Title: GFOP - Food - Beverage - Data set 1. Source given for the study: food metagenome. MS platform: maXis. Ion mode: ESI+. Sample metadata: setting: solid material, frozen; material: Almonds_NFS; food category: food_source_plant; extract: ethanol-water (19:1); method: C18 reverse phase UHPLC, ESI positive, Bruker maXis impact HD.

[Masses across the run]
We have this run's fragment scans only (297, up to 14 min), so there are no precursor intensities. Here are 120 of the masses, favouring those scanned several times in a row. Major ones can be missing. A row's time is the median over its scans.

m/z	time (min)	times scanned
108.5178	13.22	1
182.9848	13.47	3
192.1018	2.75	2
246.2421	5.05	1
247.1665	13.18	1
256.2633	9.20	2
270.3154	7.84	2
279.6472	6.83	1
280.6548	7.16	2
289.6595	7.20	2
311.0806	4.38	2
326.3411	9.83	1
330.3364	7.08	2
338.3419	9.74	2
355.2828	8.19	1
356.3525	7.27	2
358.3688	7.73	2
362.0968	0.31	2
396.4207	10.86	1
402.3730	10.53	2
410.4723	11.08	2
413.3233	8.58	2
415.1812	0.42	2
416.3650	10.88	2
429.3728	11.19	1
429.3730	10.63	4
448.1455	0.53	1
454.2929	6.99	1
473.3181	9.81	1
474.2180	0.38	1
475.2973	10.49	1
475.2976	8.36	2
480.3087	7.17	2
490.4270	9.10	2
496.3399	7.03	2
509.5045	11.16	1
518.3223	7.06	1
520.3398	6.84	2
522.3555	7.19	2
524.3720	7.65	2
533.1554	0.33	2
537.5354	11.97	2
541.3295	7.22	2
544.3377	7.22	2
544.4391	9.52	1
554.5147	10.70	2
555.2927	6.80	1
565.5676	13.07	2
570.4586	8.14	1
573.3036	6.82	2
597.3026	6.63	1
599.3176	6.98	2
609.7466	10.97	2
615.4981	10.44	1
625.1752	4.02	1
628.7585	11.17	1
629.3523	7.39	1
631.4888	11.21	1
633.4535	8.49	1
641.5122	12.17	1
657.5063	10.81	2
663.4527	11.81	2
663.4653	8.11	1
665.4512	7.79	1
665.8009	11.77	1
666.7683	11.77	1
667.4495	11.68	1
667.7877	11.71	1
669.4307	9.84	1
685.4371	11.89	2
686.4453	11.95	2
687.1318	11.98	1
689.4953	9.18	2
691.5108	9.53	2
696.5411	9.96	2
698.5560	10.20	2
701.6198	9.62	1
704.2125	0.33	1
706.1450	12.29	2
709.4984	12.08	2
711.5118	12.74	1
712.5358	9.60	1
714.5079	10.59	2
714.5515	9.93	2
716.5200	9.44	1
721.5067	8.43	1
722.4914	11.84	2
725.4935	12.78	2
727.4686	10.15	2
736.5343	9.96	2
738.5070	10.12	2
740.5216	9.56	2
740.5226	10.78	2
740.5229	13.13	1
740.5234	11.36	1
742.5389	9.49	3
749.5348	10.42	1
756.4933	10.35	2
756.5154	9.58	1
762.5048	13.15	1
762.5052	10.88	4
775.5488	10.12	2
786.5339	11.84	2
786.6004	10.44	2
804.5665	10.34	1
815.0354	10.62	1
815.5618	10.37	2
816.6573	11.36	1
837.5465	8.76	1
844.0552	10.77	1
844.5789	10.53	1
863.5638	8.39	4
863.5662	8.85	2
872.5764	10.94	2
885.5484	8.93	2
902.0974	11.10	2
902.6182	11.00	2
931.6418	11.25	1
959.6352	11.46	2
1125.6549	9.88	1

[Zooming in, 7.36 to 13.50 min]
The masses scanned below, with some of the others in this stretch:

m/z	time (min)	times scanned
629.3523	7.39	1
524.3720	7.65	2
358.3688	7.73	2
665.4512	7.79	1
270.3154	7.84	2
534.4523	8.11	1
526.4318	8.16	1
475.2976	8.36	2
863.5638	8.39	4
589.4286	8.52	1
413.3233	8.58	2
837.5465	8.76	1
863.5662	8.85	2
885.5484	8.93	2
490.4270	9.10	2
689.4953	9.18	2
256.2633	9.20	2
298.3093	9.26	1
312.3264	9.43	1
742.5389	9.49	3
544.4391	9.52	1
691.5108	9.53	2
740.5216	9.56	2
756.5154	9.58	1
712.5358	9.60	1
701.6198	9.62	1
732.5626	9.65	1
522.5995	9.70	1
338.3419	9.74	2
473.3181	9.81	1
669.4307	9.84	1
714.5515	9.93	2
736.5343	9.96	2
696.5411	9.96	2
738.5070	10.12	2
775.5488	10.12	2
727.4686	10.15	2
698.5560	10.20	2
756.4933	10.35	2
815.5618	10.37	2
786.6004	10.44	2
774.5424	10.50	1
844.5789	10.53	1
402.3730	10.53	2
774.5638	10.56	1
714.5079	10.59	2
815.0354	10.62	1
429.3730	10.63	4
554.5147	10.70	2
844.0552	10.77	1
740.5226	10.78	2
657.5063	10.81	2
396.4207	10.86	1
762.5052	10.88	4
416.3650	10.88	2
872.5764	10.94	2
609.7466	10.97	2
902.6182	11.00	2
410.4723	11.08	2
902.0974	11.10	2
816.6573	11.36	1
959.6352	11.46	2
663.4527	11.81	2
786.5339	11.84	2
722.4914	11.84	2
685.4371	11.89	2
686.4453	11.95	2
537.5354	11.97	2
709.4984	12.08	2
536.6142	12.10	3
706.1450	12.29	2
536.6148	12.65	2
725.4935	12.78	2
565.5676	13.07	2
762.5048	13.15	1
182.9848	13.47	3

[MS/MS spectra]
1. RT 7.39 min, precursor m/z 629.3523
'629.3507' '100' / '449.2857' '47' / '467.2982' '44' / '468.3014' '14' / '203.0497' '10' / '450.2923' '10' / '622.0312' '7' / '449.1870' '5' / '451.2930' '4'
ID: Ion C30H54NaO12+, likely [M+Na]+ of C30H54O12; structure open.

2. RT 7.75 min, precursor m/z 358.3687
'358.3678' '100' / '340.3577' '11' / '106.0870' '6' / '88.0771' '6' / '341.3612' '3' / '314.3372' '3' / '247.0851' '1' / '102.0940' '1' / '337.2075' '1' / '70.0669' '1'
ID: The ion is C22H48NO2+. A better scan would help confirm this. Estimated probability 0.98.
Annotated peaks: 358.3678: C22H48NO2+ (precursor); 340.3577: C22H46NO+ (H2O lost); 106.0870: C4H12NO2+
Ranked candidates: behenic-acid, CCCCCCCCCCCCCCCCCCCCCC(=O)O as [M+NH4]+ (29%); Stearyldiethanolamine, CCCCCCCCCCCCCCCCCCN(CCO)CCO as [M+H]+ (6%); something else (65%)

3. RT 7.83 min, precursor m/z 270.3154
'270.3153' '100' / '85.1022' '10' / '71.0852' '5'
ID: The ion is C18H40N+. Estimated probability 1.00. Likely class: Organonitrogen compounds.
Annotated peaks: 270.3153: C18H40N+ (precursor); 85.1022: C6H13+; 71.0852: C5H11+

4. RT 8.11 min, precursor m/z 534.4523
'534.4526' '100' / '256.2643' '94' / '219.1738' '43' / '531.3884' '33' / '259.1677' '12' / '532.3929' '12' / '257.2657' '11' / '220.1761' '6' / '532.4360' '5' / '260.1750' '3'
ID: Ion formula probably C33H60NO4+.

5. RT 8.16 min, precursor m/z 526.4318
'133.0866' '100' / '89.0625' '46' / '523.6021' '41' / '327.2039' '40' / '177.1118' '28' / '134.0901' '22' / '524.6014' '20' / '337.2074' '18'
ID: Ion formula probably C27H60NO8+. A better scan would help confirm this.

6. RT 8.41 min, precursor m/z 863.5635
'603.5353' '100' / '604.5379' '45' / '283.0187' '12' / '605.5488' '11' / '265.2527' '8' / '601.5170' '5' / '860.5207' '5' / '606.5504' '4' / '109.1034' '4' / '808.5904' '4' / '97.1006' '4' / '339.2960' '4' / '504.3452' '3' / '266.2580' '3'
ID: Ion C45H84O13P+, likely [M+H]+ of C45H83O13P; structure open. Estimated probability 0.81.
Annotated peaks: 603.5353: C39H71O4+; 265.2527: C18H33O+

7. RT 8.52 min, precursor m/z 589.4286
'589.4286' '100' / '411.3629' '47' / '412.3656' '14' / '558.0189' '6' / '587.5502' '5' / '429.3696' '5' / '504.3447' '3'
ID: Ion formula probably C30H62NaO9+. This ion alone may not settle the call.

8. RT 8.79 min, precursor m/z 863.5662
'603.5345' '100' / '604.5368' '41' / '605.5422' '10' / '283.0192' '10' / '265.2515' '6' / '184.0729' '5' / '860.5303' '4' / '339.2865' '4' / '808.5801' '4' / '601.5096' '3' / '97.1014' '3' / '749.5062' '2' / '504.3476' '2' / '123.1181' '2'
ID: Ion C45H84O13P+, likely [M+H]+ of C45H83O13P; structure open. Estimated probability 0.80.
Annotated peaks: 603.5345: C39H71O4+

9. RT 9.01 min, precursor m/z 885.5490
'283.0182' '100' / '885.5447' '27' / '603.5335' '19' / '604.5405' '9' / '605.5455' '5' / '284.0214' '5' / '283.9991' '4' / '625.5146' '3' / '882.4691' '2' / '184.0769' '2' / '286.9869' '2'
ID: This mass peaks at the same time as that of scan 8, and together they fit one molecule, C45H83O13P, as [M+H]+ there and [M+Na]+ here. The ion is then C45H83NaO13P+.

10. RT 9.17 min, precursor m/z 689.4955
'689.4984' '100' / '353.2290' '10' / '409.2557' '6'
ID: Ion formula probably C41H69O8+. A better scan would help confirm this.

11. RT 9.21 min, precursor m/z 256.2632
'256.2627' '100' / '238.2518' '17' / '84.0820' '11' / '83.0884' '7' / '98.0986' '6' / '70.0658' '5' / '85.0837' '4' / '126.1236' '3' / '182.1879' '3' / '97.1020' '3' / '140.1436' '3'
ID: The ion is C16H34NO+. A better scan would help confirm this.

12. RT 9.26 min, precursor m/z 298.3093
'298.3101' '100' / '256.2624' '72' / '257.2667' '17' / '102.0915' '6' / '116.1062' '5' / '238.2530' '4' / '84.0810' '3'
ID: Ion formula probably C19H40NO+. A better scan would help confirm this.

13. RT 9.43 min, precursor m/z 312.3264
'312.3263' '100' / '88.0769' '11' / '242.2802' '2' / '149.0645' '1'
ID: Ion formula probably C20H42NO+.

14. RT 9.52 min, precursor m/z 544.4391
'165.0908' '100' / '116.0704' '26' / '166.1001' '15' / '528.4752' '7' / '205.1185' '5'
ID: Ion C34H58NO4+, likely [M+H]+ of C34H57NO4; structure open. Estimated probability 0.89.
Annotated peaks: 166.1001: C10H14O2+•; 165.0908: C10H13O2+; 116.0704: C5H10NO2+

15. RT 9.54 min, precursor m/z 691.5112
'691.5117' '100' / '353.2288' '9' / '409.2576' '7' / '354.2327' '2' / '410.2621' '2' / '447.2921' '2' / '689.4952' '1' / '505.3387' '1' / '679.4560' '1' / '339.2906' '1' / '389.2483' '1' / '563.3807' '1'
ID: Ion formula probably C39H72NaO8+.

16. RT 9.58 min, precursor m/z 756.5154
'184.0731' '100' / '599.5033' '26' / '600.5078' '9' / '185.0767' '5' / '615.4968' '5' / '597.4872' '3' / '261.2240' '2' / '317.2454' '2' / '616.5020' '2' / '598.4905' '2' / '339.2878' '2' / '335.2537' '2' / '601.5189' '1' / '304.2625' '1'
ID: Ion formula probably C41H75NO9P+. A better scan would help confirm this. Estimated probability 0.77.
Annotated peaks: 599.5033: C39H67O4+; 184.0731: C5H15NO4P+

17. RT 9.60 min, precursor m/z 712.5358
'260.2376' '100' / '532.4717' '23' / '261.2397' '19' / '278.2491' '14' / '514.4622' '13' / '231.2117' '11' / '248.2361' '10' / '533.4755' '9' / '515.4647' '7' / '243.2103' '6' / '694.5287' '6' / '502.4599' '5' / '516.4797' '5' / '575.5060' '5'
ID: A weak lead: HexCer 34:3;O3, C40H73NO9, [M+H]+. Estimated probability 0.59.
Annotated peaks: 694.5287: C40H72NO8+ (H2O lost); 575.5060: C37H67O4+; 516.4797: C34H62NO2+; 514.4622: C34H60NO2+; 278.2491: C18H32NO+; 260.2376: C18H30N+; 231.2117: C17H27+

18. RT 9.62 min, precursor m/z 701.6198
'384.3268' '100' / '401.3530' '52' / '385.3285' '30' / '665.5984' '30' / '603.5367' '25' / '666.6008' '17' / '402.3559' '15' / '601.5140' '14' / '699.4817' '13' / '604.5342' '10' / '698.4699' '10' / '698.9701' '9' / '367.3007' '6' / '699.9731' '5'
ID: Ion formula probably C44H81N2O4+. Estimated probability 0.67.
Annotated peaks: 665.5984: C44H77N2O2+ (2 H2O lost); 604.5342: C41H68N2O+•; 603.5367: C39H71O4+ (C5H10N2 lost); 401.3530: C26H45N2O+; 384.3268: C26H42NO+; 367.3007: C26H39O+
Ranked candidates for C44H80N2O4 [M+H]+: CCCCCCC(O)CCCCCCCCCCC(=O)NCc1cccc(CNC(=O)CCCCCCCCCCC(O)CCCCCC)c1 (28%); CCCCCCC(O)CCCCCCCCCCC(=O)NCc1ccc(CNC(=O)CCCCCCCCCCC(O)CCCCCC)cc1 (17%); CCCCCCCC(O)CCCCCCCCCC(=O)NCc1cccc(CNC(=O)CCCCCCCCCC(O)CCCCCCC)c1 (3%); something else (52%)

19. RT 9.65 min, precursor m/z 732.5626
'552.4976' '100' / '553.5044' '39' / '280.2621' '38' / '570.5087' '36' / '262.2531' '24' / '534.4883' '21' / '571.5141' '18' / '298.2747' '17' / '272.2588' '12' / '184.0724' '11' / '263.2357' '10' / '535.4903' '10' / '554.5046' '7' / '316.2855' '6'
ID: The ion is C40H78NO10+.

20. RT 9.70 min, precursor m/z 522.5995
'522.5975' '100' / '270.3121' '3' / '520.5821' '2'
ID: Ion formula probably C36H76N+. A better scan would help confirm this.

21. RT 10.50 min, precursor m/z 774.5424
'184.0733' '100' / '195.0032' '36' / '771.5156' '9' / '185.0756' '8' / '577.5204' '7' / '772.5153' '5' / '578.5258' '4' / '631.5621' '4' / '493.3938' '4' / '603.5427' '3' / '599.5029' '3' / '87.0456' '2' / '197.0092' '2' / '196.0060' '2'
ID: Ion formula probably C45H77NO7P+. Estimated probability 0.73.
Annotated peaks: 577.5204: C37H69O4+; 184.0733: C5H15NO4P+

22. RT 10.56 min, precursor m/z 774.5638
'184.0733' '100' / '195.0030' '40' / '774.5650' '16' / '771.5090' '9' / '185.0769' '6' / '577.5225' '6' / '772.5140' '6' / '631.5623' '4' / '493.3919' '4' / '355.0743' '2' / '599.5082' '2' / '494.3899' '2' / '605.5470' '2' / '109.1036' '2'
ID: Ion C42H81NO9P+, likely [M+H]+ of C42H80NO9P; structure open. Estimated probability 0.77. Likely class: Glycerophospholipids.
Annotated peaks: 774.5650: C42H81NO9P+ (precursor); 184.0733: C5H15NO4P+

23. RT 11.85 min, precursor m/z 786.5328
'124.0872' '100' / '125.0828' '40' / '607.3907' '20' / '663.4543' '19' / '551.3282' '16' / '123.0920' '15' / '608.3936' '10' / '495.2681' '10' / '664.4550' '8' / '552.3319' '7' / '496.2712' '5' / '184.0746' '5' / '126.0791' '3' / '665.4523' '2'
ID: Low-mass fragments fit 125.0828 C5H9N4+, 124.0872 C6H10N3+, 123.0920 C7H11N2+. Formula: undetermined. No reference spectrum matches.

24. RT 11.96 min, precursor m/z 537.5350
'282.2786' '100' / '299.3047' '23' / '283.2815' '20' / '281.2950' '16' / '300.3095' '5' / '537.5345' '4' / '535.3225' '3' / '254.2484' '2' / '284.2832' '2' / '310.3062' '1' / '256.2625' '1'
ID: The ion is C34H69N2O2+.

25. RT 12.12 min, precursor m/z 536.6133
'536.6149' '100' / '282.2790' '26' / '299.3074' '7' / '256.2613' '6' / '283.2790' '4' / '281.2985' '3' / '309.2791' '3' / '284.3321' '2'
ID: Ion formula probably C37H78N+.

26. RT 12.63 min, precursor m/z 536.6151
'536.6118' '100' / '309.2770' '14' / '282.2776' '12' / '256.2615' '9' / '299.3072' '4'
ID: Ion formula probably C37H78N+. A better scan would help confirm this.

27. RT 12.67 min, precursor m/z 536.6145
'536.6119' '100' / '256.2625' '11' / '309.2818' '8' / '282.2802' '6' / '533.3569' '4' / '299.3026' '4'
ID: Ion formula probably C37H78N+. A better scan would help confirm this.

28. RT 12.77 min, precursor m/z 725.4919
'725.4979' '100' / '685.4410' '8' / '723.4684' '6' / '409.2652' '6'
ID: Ion formula probably C39H73NaO8P+. What was isolated is the M+2 isotope of that ion.

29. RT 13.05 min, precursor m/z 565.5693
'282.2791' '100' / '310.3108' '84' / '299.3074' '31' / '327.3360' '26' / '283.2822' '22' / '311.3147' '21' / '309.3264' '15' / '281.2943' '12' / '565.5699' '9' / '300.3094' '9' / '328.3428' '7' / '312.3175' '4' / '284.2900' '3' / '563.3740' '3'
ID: Ion formula probably C36H73N2O2+. A better scan would help confirm this. Estimated probability 0.69.
Annotated peaks: 565.5699: C36H73N2O2+ (precursor); 310.3108: C20H40NO+; 309.3264: C20H41N2+; 299.3074: C18H39N2O+; 282.2791: C18H36NO+
Ranked candidates for C36H72N2O2 [M+H]+: N-[2-(hexadecanoylamino)ethyl]octadecanamide, CCCCCCCCCCCCCCCCCC(=O)NCCNC(=O)CCCCCCCCCCCCCCC (16%); N-[4-(hexadecanoylamino)butyl]hexadecanamide, CCCCCCCCCCCCCCCC(=O)NCCCCNC(=O)CCCCCCCCCCCCCCC (10%); something else (74%)

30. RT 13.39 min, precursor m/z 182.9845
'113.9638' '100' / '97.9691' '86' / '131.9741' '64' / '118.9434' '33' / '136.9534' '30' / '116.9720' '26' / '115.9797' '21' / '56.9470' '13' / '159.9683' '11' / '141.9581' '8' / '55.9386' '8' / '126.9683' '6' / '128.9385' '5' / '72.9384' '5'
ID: Reads as inorganic or metal-containing ion. Estimated probability 0.80.

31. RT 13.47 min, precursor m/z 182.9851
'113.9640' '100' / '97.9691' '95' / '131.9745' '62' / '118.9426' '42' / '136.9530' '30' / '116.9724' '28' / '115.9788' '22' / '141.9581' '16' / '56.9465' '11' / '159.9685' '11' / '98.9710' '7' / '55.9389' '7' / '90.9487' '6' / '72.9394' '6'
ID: Reads as inorganic or metal-containing ion. Estimated probability 0.80.

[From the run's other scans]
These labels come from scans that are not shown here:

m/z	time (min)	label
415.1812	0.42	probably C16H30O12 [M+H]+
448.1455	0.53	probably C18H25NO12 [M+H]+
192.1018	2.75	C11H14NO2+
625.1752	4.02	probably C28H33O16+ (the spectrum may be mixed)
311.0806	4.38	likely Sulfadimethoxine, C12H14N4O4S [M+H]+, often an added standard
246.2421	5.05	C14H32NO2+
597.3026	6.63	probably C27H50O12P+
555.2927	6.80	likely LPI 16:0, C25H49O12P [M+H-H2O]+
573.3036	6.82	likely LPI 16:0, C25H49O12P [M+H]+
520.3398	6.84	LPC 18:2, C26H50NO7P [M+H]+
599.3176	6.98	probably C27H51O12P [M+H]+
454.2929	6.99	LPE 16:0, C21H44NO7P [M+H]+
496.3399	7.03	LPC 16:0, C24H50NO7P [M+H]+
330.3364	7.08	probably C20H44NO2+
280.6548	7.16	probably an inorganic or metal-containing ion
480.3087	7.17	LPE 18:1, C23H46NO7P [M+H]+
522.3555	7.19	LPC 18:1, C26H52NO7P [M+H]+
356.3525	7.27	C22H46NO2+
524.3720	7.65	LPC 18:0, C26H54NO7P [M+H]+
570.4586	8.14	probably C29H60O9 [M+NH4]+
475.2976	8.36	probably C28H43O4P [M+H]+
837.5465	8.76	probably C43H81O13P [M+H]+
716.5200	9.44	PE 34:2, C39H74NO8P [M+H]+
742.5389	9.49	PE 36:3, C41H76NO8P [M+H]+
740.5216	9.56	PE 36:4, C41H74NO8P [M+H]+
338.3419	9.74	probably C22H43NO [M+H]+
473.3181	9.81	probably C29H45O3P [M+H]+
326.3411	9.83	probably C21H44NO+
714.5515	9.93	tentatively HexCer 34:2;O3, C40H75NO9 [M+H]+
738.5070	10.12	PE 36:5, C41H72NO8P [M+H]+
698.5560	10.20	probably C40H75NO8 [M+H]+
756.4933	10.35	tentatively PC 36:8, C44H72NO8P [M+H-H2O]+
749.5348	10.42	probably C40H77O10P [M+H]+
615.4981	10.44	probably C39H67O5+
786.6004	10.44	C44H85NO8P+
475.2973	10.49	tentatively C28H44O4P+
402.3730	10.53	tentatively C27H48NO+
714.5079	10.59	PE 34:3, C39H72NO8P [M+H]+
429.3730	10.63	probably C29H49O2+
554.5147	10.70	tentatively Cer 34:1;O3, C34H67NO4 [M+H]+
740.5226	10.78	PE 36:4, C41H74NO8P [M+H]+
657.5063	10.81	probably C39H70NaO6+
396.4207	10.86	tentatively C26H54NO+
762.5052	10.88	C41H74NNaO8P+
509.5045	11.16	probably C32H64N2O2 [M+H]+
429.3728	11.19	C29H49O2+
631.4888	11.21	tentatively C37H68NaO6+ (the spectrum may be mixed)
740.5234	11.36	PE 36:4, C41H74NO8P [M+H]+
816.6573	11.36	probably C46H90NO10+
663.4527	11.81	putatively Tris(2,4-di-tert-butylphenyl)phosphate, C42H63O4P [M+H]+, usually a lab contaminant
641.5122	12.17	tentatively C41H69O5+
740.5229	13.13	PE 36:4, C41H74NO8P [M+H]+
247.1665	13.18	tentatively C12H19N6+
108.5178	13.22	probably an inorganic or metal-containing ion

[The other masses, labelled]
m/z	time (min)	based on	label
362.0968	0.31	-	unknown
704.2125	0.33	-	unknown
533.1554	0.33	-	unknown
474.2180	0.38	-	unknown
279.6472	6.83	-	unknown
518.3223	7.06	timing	probably [M+Na]+ of the molecule that gives 496.3399 (LPC 16:0)
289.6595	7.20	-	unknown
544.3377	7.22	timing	probably [M+Na]+ of the molecule that gives 522.3555 (LPC 18:1)
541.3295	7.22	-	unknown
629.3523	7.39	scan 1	probably C30H54O12 [M+Na]+
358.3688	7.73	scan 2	probably C22H48NO2+
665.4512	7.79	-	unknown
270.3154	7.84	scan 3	C18H40N+
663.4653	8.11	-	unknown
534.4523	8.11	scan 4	tentatively C33H60NO4+
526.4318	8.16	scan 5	tentatively C27H60NO8+
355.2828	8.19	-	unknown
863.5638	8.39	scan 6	probably C45H83O13P [M+H]+
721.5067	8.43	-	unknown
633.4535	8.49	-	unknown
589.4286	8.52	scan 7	tentatively C30H62NaO9+
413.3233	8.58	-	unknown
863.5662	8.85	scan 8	probably C45H83O13P [M+H]+
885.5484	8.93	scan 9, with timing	probably [M+Na]+ of the molecule that gives 863.5662 (C45H83O13P)
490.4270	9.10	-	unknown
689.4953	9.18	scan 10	tentatively C41H69O8+
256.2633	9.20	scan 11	probably C16H34NO+
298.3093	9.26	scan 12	tentatively C19H40NO+
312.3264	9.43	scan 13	tentatively C20H42NO+
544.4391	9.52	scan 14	probably C34H57NO4 [M+H]+
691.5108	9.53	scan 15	tentatively C39H72NaO8+
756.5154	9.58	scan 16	tentatively C41H75NO9P+
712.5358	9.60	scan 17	tentatively HexCer 34:3;O3, C40H73NO9 [M+H]+
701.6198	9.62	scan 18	tentatively C44H81N2O4+
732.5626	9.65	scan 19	probably C40H78NO10+
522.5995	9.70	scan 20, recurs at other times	tentatively C36H76N+ (perhaps background, or a peak's tail)
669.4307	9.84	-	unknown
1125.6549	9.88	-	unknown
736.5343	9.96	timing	probably [M+Na]+ of the molecule that gives 714.5515 (tentatively HexCer 34:2;O3)
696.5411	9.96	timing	probably [M+H-H2O]+ of the molecule that gives 714.5515 (tentatively HexCer 34:2;O3)
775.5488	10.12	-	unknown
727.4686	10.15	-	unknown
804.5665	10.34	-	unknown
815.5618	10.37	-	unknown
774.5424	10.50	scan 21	tentatively C45H77NO7P+
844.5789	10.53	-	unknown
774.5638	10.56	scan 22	probably C42H80NO9P [M+H]+
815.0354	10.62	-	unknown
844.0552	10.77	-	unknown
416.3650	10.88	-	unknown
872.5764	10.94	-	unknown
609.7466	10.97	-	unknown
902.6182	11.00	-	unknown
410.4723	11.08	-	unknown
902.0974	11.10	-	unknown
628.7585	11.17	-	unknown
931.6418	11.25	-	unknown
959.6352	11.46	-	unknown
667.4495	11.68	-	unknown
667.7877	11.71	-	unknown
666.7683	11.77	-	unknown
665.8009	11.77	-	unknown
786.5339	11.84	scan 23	unknown
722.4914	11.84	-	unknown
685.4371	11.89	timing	probably [M+Na]+ of the molecule that gives 663.4527 (putatively Tris(2,4-di-tert-butylphenyl)phosphate), usually a lab contaminant
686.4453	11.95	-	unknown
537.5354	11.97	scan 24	probably C34H69N2O2+
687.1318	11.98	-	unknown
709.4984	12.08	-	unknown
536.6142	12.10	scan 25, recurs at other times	tentatively C37H78N+ (perhaps background, or a peak's tail)
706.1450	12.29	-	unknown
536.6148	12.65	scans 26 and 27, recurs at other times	tentatively C37H78N+ (perhaps background, or a peak's tail)
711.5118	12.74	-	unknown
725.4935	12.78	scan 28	perhaps an isotope peak of C39H73NaO8P+
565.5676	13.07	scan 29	tentatively C36H73N2O2+
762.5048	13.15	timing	probably [M+Na]+ of the molecule that gives 740.5229 (PE 36:4)
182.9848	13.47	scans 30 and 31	probably an inorganic or metal-containing ion

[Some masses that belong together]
- At 7.03 min, 2 masses probably come from one molecule, LPC 16:0 (C24H50NO7P): 496.3399 [M+H]+ and 518.3223 [M+Na]+.
- At 7.19 min, 2 masses probably come from one molecule, LPC 18:1 (C26H52NO7P): 522.3555 [M+H]+ and 544.3377 [M+Na]+.
- At 8.85 min, 2 masses probably come from one molecule, C45H83O13P: 863.5662 [M+H]+ and 885.5484 [M+Na]+.
- At 9.93 min, 3 masses probably come from one molecule, tentatively HexCer 34:2;O3 (C40H75NO9): 714.5515 [M+H]+, 736.5343 [M+Na]+ and 696.5411 [M+H-H2O]+.
- At 11.81 min, 2 masses probably come from one molecule, putatively Tris(2,4-di-tert-butylphenyl)phosphate (C42H63O4P), usually a lab contaminant: 663.4527 [M+H]+ and 685.4371 [M+Na]+.
- At 13.13 min, 2 masses probably come from one molecule, PE 36:4 (C41H74NO8P): 740.5229 [M+H]+ and 762.5048 [M+Na]+.